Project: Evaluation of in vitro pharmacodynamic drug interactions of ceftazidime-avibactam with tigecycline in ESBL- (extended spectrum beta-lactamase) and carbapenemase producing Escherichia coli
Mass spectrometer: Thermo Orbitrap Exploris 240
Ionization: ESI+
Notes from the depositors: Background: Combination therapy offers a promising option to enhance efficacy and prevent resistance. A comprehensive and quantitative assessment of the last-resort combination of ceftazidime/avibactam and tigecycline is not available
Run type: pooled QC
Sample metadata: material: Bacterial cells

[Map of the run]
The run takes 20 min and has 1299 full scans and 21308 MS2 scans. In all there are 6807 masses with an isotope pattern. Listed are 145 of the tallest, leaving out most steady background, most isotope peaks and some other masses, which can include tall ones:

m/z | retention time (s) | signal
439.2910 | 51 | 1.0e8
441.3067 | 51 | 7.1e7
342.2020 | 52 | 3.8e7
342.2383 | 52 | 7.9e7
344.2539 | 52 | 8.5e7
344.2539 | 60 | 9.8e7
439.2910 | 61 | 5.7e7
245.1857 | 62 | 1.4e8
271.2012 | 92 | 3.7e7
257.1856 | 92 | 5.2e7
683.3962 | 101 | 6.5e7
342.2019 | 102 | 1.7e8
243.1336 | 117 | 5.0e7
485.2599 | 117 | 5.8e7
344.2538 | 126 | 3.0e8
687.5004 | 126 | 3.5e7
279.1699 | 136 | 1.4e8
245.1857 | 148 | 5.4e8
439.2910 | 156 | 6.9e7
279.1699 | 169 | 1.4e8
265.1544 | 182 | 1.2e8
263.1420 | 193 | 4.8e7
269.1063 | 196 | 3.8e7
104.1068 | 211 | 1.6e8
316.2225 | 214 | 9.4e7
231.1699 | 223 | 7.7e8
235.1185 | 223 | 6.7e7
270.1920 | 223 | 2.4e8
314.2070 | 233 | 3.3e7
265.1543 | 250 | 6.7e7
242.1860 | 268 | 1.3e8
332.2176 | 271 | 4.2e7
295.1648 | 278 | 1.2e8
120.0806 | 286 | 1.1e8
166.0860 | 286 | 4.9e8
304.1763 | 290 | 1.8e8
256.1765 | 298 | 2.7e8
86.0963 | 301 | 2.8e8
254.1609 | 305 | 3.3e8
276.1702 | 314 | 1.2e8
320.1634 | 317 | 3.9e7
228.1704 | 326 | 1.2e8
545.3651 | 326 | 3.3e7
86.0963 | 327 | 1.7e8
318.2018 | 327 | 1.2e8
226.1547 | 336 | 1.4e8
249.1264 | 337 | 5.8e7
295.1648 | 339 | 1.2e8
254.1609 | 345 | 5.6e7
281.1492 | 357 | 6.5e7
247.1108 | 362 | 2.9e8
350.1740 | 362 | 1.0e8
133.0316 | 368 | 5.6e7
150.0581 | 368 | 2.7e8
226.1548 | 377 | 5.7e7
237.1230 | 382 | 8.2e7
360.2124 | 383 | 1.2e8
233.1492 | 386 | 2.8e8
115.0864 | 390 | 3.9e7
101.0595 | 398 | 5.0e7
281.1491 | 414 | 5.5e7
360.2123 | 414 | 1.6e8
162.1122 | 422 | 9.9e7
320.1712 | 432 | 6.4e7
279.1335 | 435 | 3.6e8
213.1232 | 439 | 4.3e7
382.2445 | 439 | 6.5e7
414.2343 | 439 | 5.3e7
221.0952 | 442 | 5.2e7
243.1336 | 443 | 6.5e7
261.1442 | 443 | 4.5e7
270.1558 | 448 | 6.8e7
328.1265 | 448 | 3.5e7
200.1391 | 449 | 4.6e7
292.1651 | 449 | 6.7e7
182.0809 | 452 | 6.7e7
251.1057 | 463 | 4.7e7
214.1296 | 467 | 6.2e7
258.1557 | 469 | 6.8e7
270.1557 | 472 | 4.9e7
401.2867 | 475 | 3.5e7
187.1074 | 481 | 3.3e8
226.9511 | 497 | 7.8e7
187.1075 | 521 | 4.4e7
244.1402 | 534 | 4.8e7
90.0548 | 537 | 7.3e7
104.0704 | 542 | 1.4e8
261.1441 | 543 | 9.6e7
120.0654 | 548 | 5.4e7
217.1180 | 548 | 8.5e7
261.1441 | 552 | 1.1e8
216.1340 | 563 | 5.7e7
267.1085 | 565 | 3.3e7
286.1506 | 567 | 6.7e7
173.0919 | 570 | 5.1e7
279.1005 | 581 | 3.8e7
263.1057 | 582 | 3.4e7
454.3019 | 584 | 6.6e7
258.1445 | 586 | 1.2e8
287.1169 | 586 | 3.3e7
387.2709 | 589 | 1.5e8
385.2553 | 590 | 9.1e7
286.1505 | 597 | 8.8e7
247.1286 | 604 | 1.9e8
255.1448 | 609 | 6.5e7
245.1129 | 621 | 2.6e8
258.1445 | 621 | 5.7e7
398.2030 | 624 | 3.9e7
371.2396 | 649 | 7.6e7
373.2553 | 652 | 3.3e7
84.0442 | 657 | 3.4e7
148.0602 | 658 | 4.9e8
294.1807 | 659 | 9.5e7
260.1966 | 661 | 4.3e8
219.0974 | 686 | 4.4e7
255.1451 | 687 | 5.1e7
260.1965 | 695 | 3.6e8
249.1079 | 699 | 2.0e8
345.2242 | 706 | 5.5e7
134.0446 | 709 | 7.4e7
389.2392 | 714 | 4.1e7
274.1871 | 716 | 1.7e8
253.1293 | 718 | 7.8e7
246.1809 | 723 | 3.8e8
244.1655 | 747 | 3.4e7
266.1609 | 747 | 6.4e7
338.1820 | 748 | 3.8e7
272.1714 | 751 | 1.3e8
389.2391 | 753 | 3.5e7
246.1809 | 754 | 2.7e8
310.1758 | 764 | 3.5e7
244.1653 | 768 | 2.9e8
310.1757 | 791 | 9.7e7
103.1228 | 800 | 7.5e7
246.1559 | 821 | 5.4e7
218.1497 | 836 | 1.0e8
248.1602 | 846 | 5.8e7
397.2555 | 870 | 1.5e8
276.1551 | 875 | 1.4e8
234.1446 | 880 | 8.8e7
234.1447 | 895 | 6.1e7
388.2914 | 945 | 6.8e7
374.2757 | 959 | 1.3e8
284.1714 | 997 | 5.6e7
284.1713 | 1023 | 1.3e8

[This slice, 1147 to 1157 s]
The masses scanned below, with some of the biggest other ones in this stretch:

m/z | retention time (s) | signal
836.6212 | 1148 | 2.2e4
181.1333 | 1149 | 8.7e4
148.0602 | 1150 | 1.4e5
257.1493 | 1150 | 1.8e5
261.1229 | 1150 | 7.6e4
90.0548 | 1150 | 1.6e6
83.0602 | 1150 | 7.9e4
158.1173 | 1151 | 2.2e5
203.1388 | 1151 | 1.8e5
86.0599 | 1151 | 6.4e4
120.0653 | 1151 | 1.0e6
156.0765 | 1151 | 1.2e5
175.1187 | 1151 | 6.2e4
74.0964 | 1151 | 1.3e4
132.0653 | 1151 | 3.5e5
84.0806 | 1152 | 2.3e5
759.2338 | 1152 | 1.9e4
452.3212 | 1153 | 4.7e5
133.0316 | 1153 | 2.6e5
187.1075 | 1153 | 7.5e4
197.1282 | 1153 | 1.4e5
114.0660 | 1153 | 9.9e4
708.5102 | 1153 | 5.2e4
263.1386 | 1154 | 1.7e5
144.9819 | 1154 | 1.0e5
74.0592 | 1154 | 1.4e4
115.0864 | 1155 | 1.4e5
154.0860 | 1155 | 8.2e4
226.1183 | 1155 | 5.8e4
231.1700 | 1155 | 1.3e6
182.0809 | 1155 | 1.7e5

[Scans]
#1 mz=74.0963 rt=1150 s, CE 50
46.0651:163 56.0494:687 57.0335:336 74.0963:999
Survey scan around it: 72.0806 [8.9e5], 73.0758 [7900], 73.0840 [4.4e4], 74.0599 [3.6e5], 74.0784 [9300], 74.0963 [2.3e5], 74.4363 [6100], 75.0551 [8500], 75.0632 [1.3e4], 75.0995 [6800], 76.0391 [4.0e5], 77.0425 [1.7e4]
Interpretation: Ion C4H12N+, likely [M+H]+ of C4H11N; structure open. The spectrum may be mixed.

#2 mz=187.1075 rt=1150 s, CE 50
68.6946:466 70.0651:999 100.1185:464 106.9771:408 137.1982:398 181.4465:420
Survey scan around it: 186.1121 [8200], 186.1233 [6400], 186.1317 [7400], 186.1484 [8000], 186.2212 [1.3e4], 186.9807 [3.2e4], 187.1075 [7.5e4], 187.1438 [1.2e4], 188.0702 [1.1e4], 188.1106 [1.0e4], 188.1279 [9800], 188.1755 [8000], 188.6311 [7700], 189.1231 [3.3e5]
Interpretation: Ion C8H15N2O3+, likely [M+H]+ of C8H14N2O3; structure open. Much of the strong signal is not assigned to this ion.

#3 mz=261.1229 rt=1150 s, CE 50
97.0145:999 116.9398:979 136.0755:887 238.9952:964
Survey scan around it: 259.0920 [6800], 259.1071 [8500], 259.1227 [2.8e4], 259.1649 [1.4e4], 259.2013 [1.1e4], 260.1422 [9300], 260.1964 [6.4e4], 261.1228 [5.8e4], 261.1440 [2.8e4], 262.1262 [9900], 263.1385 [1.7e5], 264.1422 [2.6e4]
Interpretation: Composition C14H17N2O3+; not identified further. This scan alone may not settle the call. Much of the strong signal is not assigned to this ion.

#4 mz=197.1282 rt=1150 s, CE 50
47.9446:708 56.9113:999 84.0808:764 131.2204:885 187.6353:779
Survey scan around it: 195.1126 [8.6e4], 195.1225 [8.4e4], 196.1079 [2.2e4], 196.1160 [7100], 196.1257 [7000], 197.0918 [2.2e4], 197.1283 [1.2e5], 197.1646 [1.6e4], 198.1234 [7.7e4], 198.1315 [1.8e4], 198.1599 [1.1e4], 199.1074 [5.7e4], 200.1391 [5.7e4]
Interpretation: Tentative composition C10H17N2O2+. Much of the strong signal is not assigned to this ion.

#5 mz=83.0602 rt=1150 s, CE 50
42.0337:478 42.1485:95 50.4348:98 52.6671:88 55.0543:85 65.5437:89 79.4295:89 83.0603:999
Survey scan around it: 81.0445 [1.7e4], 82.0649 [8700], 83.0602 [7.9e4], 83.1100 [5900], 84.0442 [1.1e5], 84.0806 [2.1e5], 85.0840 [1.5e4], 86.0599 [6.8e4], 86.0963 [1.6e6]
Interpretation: Composition C4H7N2+; not identified further.

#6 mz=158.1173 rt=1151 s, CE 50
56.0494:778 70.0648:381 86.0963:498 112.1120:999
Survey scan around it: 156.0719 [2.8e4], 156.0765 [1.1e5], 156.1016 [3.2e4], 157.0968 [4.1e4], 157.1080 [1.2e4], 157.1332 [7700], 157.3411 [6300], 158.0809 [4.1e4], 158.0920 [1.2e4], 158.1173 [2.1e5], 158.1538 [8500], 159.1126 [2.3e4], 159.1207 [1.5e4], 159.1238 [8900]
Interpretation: Ion C8H16NO2+, likely [M+H]+ of C8H15NO2; structure open. Likely class: Carboxylic acids and derivatives.
Assigned peaks:
- 56.0494 = C3H6N+
- 70.0648 = C4H8N+ (loss of C4H8O2)
- 86.0963 = C5H12N+ (loss of C3H4O2)
- 112.1120 = C7H14N+ (loss of CH2O2)

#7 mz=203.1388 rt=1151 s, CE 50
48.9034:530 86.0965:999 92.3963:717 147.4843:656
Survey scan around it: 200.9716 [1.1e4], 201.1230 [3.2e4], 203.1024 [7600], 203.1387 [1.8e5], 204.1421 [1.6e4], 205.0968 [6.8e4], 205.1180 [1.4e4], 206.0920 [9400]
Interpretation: Composition C9H19N2O3+; not identified further. This scan alone may not settle the call. Much of the strong signal is not assigned to this ion.

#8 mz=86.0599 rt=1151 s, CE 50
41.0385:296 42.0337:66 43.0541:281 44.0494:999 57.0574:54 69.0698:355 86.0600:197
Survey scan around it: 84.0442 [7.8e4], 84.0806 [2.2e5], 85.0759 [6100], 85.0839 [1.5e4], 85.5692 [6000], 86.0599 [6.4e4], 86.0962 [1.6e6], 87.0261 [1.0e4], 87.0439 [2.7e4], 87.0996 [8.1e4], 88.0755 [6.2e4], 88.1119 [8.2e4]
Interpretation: Ion C4H8NO+, likely [M+H]+ of C4H7NO; structure open. The spectrum may be mixed.
Assigned peaks:
- 41.0385 = C3H5+ (loss of CH3NO)
- 42.0337 = C2H4N+ (loss of C2H4O)
- 43.0541 = C3H7+ (loss of HNCO)
- 44.0494 = C2H6N+ (loss of C2H2O)
- 86.0600 = C4H8NO+ (precursor)
Chance of each structure for C4H7NO [M+H]+:
- 0.10 pyrrolidin-3-one, O=C1CCNC1
- 0.03 2-methylazetidin-3-one, CC1NCC1=O
- 0.87 something else

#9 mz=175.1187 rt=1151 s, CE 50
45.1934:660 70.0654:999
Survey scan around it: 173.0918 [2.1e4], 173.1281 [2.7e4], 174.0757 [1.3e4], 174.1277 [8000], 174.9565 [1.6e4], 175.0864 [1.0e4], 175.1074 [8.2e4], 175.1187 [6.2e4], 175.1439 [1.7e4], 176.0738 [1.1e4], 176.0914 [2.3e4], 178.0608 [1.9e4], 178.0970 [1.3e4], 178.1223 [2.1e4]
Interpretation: Ion C6H15N4O2+, likely [M+H]+ of C6H14N4O2; structure open. This scan alone may not settle the call. The spectrum may be mixed.
Assigned peaks:
- 70.0654 = C4H8N+
Chance of each structure for C6H14N4O2 [M+H]+:
- 0.33 Arginine, NC(N)=NCCCC(N)C(=O)O
- 0.67 something else

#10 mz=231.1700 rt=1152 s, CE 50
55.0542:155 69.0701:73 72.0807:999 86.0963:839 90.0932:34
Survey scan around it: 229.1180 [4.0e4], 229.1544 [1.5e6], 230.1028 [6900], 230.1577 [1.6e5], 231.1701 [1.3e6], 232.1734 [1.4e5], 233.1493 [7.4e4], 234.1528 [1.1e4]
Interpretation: [M+H]+ of C11H22N2O3; a weak lead is ValylIsoleucine, CCC(C)C(NC(=O)C(N)C(C)C)C(=O)O or something close to it. Likely class: Carboxylic acids and derivatives.
Assigned peaks:
- 55.0542 = C4H7+
- 69.0701 = C5H9+
- 72.0807 = C4H10N+
- 86.0963 = C5H12N+

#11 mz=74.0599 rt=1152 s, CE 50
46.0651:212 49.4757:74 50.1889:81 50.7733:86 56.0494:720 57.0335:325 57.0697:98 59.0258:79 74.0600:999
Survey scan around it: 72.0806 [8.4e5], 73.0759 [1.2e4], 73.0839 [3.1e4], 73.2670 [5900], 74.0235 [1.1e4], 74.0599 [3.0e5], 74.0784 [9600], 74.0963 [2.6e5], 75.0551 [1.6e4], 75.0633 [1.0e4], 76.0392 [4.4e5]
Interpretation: Ion C3H8NO+, likely [M+H]+ of C3H7NO; structure open. The spectrum may be mixed.
Assigned peaks:
- 46.0651 = C2H8N+ (loss of CO)
- 56.0494 = C3H6N+ (loss of H2O)
- 57.0335 = C3H5O+ (loss of NH3)
- 74.0600 = C3H8NO+ (precursor)
Chance of each structure for C3H7NO [M+H]+:
- 0.39 Aminoacetone, CC(=O)CN
- 0.09 Propanamide, CCC(N)=O
- 0.03 2-aminoprop-2-en-1-ol, C=C(N)CO
- 0.49 something else

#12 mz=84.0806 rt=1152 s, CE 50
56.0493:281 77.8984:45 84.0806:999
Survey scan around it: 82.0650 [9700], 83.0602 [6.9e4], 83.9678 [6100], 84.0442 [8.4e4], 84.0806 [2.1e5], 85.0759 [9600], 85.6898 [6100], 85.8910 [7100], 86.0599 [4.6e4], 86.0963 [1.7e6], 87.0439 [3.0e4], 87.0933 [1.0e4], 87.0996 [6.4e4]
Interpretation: Ion C5H10N+, likely [M+H]+ of C5H9N; structure open. This scan alone may not settle the call.
Assigned peaks:
- 56.0493 = C3H6N+ (loss of C2H4)
- 84.0806 = C5H10N+ (precursor)
Chance of each structure for C5H9N [M+H]+:
- 0.13 Pentanenitrile, CCCCC#N
- 0.87 something else

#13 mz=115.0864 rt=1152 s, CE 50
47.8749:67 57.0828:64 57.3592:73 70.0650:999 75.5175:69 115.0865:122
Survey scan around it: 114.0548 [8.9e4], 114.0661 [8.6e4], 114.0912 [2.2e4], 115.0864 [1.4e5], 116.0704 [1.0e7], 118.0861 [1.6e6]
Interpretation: Composition C5H11N2O+; not identified further. This scan alone may not settle the call.
Assigned peaks:
- 70.0650 = C4H8N+ (loss of CH3NO)
- 115.0865 = C5H11N2O+ (precursor)

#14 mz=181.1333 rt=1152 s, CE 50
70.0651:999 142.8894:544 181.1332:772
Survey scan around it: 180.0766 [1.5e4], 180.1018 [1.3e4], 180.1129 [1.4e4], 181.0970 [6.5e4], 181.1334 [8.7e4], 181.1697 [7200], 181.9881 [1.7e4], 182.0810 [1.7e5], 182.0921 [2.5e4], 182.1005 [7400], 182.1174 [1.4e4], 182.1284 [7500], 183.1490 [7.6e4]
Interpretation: Composition C10H17N2O+; not identified further. This scan alone may not settle the call.
Assigned peaks:
- 70.0651 = C4H8N+
- 181.1332 = C10H17N2O+ (precursor)

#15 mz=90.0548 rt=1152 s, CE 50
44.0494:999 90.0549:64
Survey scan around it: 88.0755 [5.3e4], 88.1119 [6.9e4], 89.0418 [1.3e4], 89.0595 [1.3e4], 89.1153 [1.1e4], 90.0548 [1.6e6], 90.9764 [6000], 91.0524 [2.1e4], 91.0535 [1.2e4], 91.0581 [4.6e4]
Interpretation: Ion C3H8NO2+, likely [M+H]+ of C3H7NO2; structure open. This scan alone may not settle the call.
Assigned peaks:
- 44.0494 = C2H6N+ (loss of CH2O2)
- 90.0549 = C3H8NO2+ (precursor)
Chance of each structure for C3H7NO2 [M+H]+:
- 0.31 Alanine, CC(N)C(=O)O
- 0.69 something else

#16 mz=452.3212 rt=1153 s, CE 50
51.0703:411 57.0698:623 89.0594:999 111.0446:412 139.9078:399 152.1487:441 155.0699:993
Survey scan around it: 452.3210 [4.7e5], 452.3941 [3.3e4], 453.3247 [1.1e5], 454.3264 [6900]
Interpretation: [M+NH4]+ of C22H42O8; probably Bis[2-(2-butoxyethoxy)ethyl] hexandioate, CCCCOCCOCCOC(=O)CCCCC(=O)OCCOCCOCCCC or a near isomer.
Assigned peaks:
- 57.0698 = C4H9+
- 89.0594 = C4H9O2+
- 111.0446 = C6H7O2+
- 155.0699 = C8H11O3+
Chance of each structure for C22H42O8 [M+NH4]+:
- 0.49 Bis[2-(2-butoxyethoxy)ethyl] hexandioate, CCCCOCCOCCOC(=O)CCCCC(=O)OCCOCCOCCCC
- 0.04 bis[2-[2-(2-methylpropoxy)ethoxy]ethyl] hexanedioate, CC(C)COCCOCCOC(=O)CCCCC(=O)OCCOCCOCC(C)C
- 0.47 something else

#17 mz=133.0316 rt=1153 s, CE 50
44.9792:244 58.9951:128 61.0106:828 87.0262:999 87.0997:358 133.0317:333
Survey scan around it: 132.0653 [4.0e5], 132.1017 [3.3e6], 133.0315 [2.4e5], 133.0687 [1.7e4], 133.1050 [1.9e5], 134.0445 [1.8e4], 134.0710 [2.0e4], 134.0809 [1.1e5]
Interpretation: Ion C5H9O2S+, likely [M+H]+ of C5H8O2S; structure open. The spectrum may be mixed.
Assigned peaks:
- 44.9792 = CHS+ (loss of C4H8O2)
- 58.9951 = C2H3S+ (loss of C3H6O2)
- 61.0106 = C2H5S+ (loss of C3H4O2)
- 87.0262 = C4H7S+ (loss of CH2O2)
- 133.0317 = C5H9O2S+ (precursor)
Chance of each structure for C5H8O2S [M+H]+:
- 0.19 3-methylsulfanyloxolan-2-one, CSC1CCOC1=O
- 0.81 something else

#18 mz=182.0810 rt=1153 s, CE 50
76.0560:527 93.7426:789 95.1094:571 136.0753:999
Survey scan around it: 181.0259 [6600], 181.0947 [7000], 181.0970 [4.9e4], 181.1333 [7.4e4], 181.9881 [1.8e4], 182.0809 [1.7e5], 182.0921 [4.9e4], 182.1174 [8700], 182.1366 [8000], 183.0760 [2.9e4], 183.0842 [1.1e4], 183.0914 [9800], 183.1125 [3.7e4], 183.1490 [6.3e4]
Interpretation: Ion C9H12NO3+, likely [M+H]+ of C9H11NO3; structure open. Much of the strong signal is not assigned to this ion.

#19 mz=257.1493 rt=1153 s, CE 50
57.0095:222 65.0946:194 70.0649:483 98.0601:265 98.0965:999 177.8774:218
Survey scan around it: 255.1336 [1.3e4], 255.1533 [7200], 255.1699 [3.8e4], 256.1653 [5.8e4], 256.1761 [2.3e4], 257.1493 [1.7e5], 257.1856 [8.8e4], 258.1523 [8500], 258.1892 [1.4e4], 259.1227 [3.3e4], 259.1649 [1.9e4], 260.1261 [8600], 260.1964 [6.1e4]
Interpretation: Ion C12H21N2O4+, likely [M+H]+ of C12H20N2O4; structure open. Likely class: Carboxylic acids and derivatives.
Assigned peaks:
- 70.0649 = C4H8N+
- 98.0601 = C5H8NO+
- 98.0965 = C6H12N+
Chance of each structure for C12H20N2O4 [M+H]+:
- 0.10 CCC(C)C(NC(=O)CN1CCCC1=O)C(=O)O
- 0.06 CC(C)CC(NC(=O)C1CCCN1C=O)C(=O)O (in silico)
- 0.05 CCC(C)C(NC(=O)C1CCCN1C=O)C(=O)O (in silico)
- 0.03 CC(C)CC(NC(=O)CN1CCCC1=O)C(=O)O
- 0.76 something else

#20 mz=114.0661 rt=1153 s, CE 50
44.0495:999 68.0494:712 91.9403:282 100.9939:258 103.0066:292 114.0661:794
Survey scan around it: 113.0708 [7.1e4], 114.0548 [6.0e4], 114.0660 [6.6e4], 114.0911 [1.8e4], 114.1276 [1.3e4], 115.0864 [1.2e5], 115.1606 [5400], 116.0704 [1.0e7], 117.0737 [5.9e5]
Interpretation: Ion C4H8N3O+, likely [M+H]+ of C4H7N3O; structure open. The spectrum may be mixed.

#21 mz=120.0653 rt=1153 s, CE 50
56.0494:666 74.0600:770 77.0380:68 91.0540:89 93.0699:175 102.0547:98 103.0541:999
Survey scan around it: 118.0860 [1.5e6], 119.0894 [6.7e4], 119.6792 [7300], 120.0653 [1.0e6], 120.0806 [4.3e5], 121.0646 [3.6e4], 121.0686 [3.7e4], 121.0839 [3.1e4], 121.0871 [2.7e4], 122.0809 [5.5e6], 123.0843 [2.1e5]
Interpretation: Composition C4H10NO3+; not identified further. Likely class: Carboxylic acids and derivatives.
Assigned peaks:
- 56.0494 = C3H6N+ (loss of CH2O2 + H2O)
- 74.0600 = C3H8NO+ (loss of CH2O2)
- 102.0547 = C4H8NO2+ (loss of H2O)

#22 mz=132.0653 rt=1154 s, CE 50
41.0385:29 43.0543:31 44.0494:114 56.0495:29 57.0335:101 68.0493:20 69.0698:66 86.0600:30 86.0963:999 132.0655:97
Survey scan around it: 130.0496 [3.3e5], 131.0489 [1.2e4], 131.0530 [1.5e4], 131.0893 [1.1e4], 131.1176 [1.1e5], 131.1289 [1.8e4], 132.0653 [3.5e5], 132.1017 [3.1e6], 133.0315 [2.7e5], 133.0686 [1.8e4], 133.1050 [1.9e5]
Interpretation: Composition C5H10NO3+; not identified further. Much of the strong signal is not assigned to this ion. The spectrum may be mixed.

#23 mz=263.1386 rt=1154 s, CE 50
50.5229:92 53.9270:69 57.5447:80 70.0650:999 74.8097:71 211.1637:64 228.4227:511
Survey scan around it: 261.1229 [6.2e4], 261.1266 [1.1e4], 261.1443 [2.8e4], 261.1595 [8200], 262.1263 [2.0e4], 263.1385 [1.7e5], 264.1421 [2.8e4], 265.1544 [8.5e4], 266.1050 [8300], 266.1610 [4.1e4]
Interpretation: Tentative composition C14H19N2O3+.
Assigned peaks:
- 70.0650 = C4H8N+

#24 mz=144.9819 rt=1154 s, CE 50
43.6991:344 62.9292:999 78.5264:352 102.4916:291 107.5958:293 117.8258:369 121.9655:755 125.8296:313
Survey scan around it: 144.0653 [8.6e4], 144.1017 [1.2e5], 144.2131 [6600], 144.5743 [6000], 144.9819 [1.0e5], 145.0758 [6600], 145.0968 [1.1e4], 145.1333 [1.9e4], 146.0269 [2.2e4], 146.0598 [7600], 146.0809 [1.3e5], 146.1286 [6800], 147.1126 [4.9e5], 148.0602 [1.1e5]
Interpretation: Reads as inorganic or metal-containing ion. This scan alone may not settle the call.

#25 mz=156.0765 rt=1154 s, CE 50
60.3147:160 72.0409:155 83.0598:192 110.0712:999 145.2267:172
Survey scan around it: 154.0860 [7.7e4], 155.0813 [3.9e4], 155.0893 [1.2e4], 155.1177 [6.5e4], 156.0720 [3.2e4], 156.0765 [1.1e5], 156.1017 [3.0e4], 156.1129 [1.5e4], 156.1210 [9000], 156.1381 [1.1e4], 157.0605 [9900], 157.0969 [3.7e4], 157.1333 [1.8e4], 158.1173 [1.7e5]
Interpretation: Ion C6H10N3O2+, likely [M+H]+ of C6H9N3O2; structure open.
Assigned peaks:
- 83.0598 = C4H7N2+ (loss of C2H3NO2)
- 110.0712 = C5H8N3+ (loss of CH2O2)
Chance of each structure for C6H9N3O2 [M+H]+:
- 0.34 histidine, NC(Cc1c[nH]cn1)C(=O)O
- 0.66 something else

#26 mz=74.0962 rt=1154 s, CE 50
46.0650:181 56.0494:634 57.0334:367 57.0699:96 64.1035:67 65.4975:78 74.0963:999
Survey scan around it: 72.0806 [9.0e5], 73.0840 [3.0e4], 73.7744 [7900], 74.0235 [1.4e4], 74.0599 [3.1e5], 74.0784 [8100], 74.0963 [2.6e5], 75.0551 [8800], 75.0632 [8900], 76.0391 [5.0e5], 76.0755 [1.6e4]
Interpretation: Ion C4H12N+, likely [M+H]+ of C4H11N; structure open. The spectrum may be mixed.

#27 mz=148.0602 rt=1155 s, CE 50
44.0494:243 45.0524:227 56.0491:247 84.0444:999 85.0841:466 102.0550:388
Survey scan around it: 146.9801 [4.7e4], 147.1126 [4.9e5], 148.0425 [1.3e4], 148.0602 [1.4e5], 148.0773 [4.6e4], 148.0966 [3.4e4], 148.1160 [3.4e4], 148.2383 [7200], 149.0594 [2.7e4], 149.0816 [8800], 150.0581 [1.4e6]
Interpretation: [M+H]+ of C5H9NO4; best candidate, uncertain: glutamic acid, NC(CCC(=O)O)C(=O)O. Likely class: Carboxylic acids and derivatives.
Assigned peaks:
- 44.0494 = C2H6N+
- 56.0491 = C3H6N+ (loss of C2H4O4)
- 84.0444 = C4H6NO+ (loss of CH2O2 + H2O)
- 102.0550 = C4H8NO2+ (loss of CH2O2)
Chance of each structure for C5H9NO4 [M+H]+:
- 0.61 glutamic acid, NC(CCC(=O)O)C(=O)O
- 0.39 something else

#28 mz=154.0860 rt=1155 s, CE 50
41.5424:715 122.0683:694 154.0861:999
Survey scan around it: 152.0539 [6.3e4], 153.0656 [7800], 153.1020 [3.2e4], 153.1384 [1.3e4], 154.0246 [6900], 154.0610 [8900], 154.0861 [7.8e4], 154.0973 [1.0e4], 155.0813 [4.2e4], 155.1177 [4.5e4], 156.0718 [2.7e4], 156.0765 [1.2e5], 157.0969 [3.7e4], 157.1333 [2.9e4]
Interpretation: Composition C8H12NO2+; not identified further. This scan alone may not settle the call. Much of the strong signal is not assigned to this ion.

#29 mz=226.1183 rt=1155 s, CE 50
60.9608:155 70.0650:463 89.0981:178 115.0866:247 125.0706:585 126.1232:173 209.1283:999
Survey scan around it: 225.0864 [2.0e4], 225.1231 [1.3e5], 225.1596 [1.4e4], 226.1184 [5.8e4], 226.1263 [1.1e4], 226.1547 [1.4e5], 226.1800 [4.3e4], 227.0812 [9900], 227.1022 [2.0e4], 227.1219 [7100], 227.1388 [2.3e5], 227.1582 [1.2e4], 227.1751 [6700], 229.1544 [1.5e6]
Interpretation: Composition C10H16N3O3+; not identified further. Another ion of the same compound would help confirm this. Much of the strong signal is not assigned to this ion. The spectrum may be mixed.

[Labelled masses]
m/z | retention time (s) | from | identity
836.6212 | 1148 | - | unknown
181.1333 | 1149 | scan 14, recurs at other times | probably C10H17N2O+ (perhaps background, or a peak's tail)
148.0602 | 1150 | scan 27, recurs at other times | tentatively glutamic acid, C5H9NO4 [M+H]+ (perhaps background, or a peak's tail)
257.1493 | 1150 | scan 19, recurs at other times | probably C12H20N2O4 [M+H]+ (perhaps background, or a peak's tail)
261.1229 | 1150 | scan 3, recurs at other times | probably C14H17N2O3+ (the spectrum may be mixed) (perhaps background, or a peak's tail)
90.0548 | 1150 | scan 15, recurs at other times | probably C3H7NO2 [M+H]+ (perhaps background, or a peak's tail)
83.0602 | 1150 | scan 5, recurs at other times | probably C4H7N2+ (perhaps background, or a peak's tail)
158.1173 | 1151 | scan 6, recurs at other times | probably C8H15NO2 [M+H]+ (perhaps background, or a peak's tail)
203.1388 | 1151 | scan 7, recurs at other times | probably C9H19N2O3+ (the spectrum may be mixed) (perhaps background, or a peak's tail)
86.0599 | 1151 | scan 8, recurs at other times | probably C4H7NO [M+H]+ (the spectrum may be mixed) (perhaps background, or a peak's tail)
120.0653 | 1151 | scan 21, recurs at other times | C4H10NO3+ (perhaps background, or a peak's tail)
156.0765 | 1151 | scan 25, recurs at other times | probably C6H9N3O2 [M+H]+ (perhaps background, or a peak's tail)
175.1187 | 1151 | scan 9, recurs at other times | probably C6H14N4O2 [M+H]+ (the spectrum may be mixed) (perhaps background, or a peak's tail)
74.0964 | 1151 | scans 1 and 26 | probably C4H11N [M+H]+ (the spectrum may be mixed)
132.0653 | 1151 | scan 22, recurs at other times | probably C5H10NO3+ (the spectrum may be mixed) (perhaps background, or a peak's tail)
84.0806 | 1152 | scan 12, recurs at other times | probably C5H9N [M+H]+ (perhaps background, or a peak's tail)
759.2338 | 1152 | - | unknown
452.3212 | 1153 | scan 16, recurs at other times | likely Bis[2-(2-butoxyethoxy)ethyl] hexandioate or an isomer, C22H42O8 [M+NH4]+, usually a lab contaminant (perhaps background, or a peak's tail)
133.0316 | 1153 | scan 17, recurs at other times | probably C5H8O2S [M+H]+ (the spectrum may be mixed) (perhaps background, or a peak's tail)
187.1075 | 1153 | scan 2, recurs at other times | probably C8H14N2O3 [M+H]+ (the spectrum may be mixed) (perhaps background, or a peak's tail)
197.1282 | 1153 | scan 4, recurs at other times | tentatively C10H17N2O2+ (the spectrum may be mixed) (perhaps background, or a peak's tail)
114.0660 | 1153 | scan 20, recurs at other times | probably C4H7N3O [M+H]+ (the spectrum may be mixed) (perhaps background, or a peak's tail)
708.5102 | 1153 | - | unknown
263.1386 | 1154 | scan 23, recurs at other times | tentatively C14H19N2O3+ (perhaps background, or a peak's tail)
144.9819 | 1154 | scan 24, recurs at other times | probably an inorganic or metal-containing ion (perhaps background, or a peak's tail)
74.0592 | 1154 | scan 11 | probably C3H7NO [M+H]+ (the spectrum may be mixed)
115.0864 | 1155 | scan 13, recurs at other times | probably C5H11N2O+ (perhaps background, or a peak's tail)
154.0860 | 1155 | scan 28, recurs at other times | probably C8H12NO2+ (the spectrum may be mixed) (perhaps background, or a peak's tail)
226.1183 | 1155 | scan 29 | probably C10H16N3O3+ (the spectrum may be mixed)
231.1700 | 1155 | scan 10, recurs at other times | tentatively ValylIsoleucine or an isomer, C11H22N2O3 [M+H]+ (perhaps background, or a peak's tail)
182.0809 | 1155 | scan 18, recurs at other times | probably C9H11NO3 [M+H]+ (the spectrum may be mixed) (perhaps background, or a peak's tail)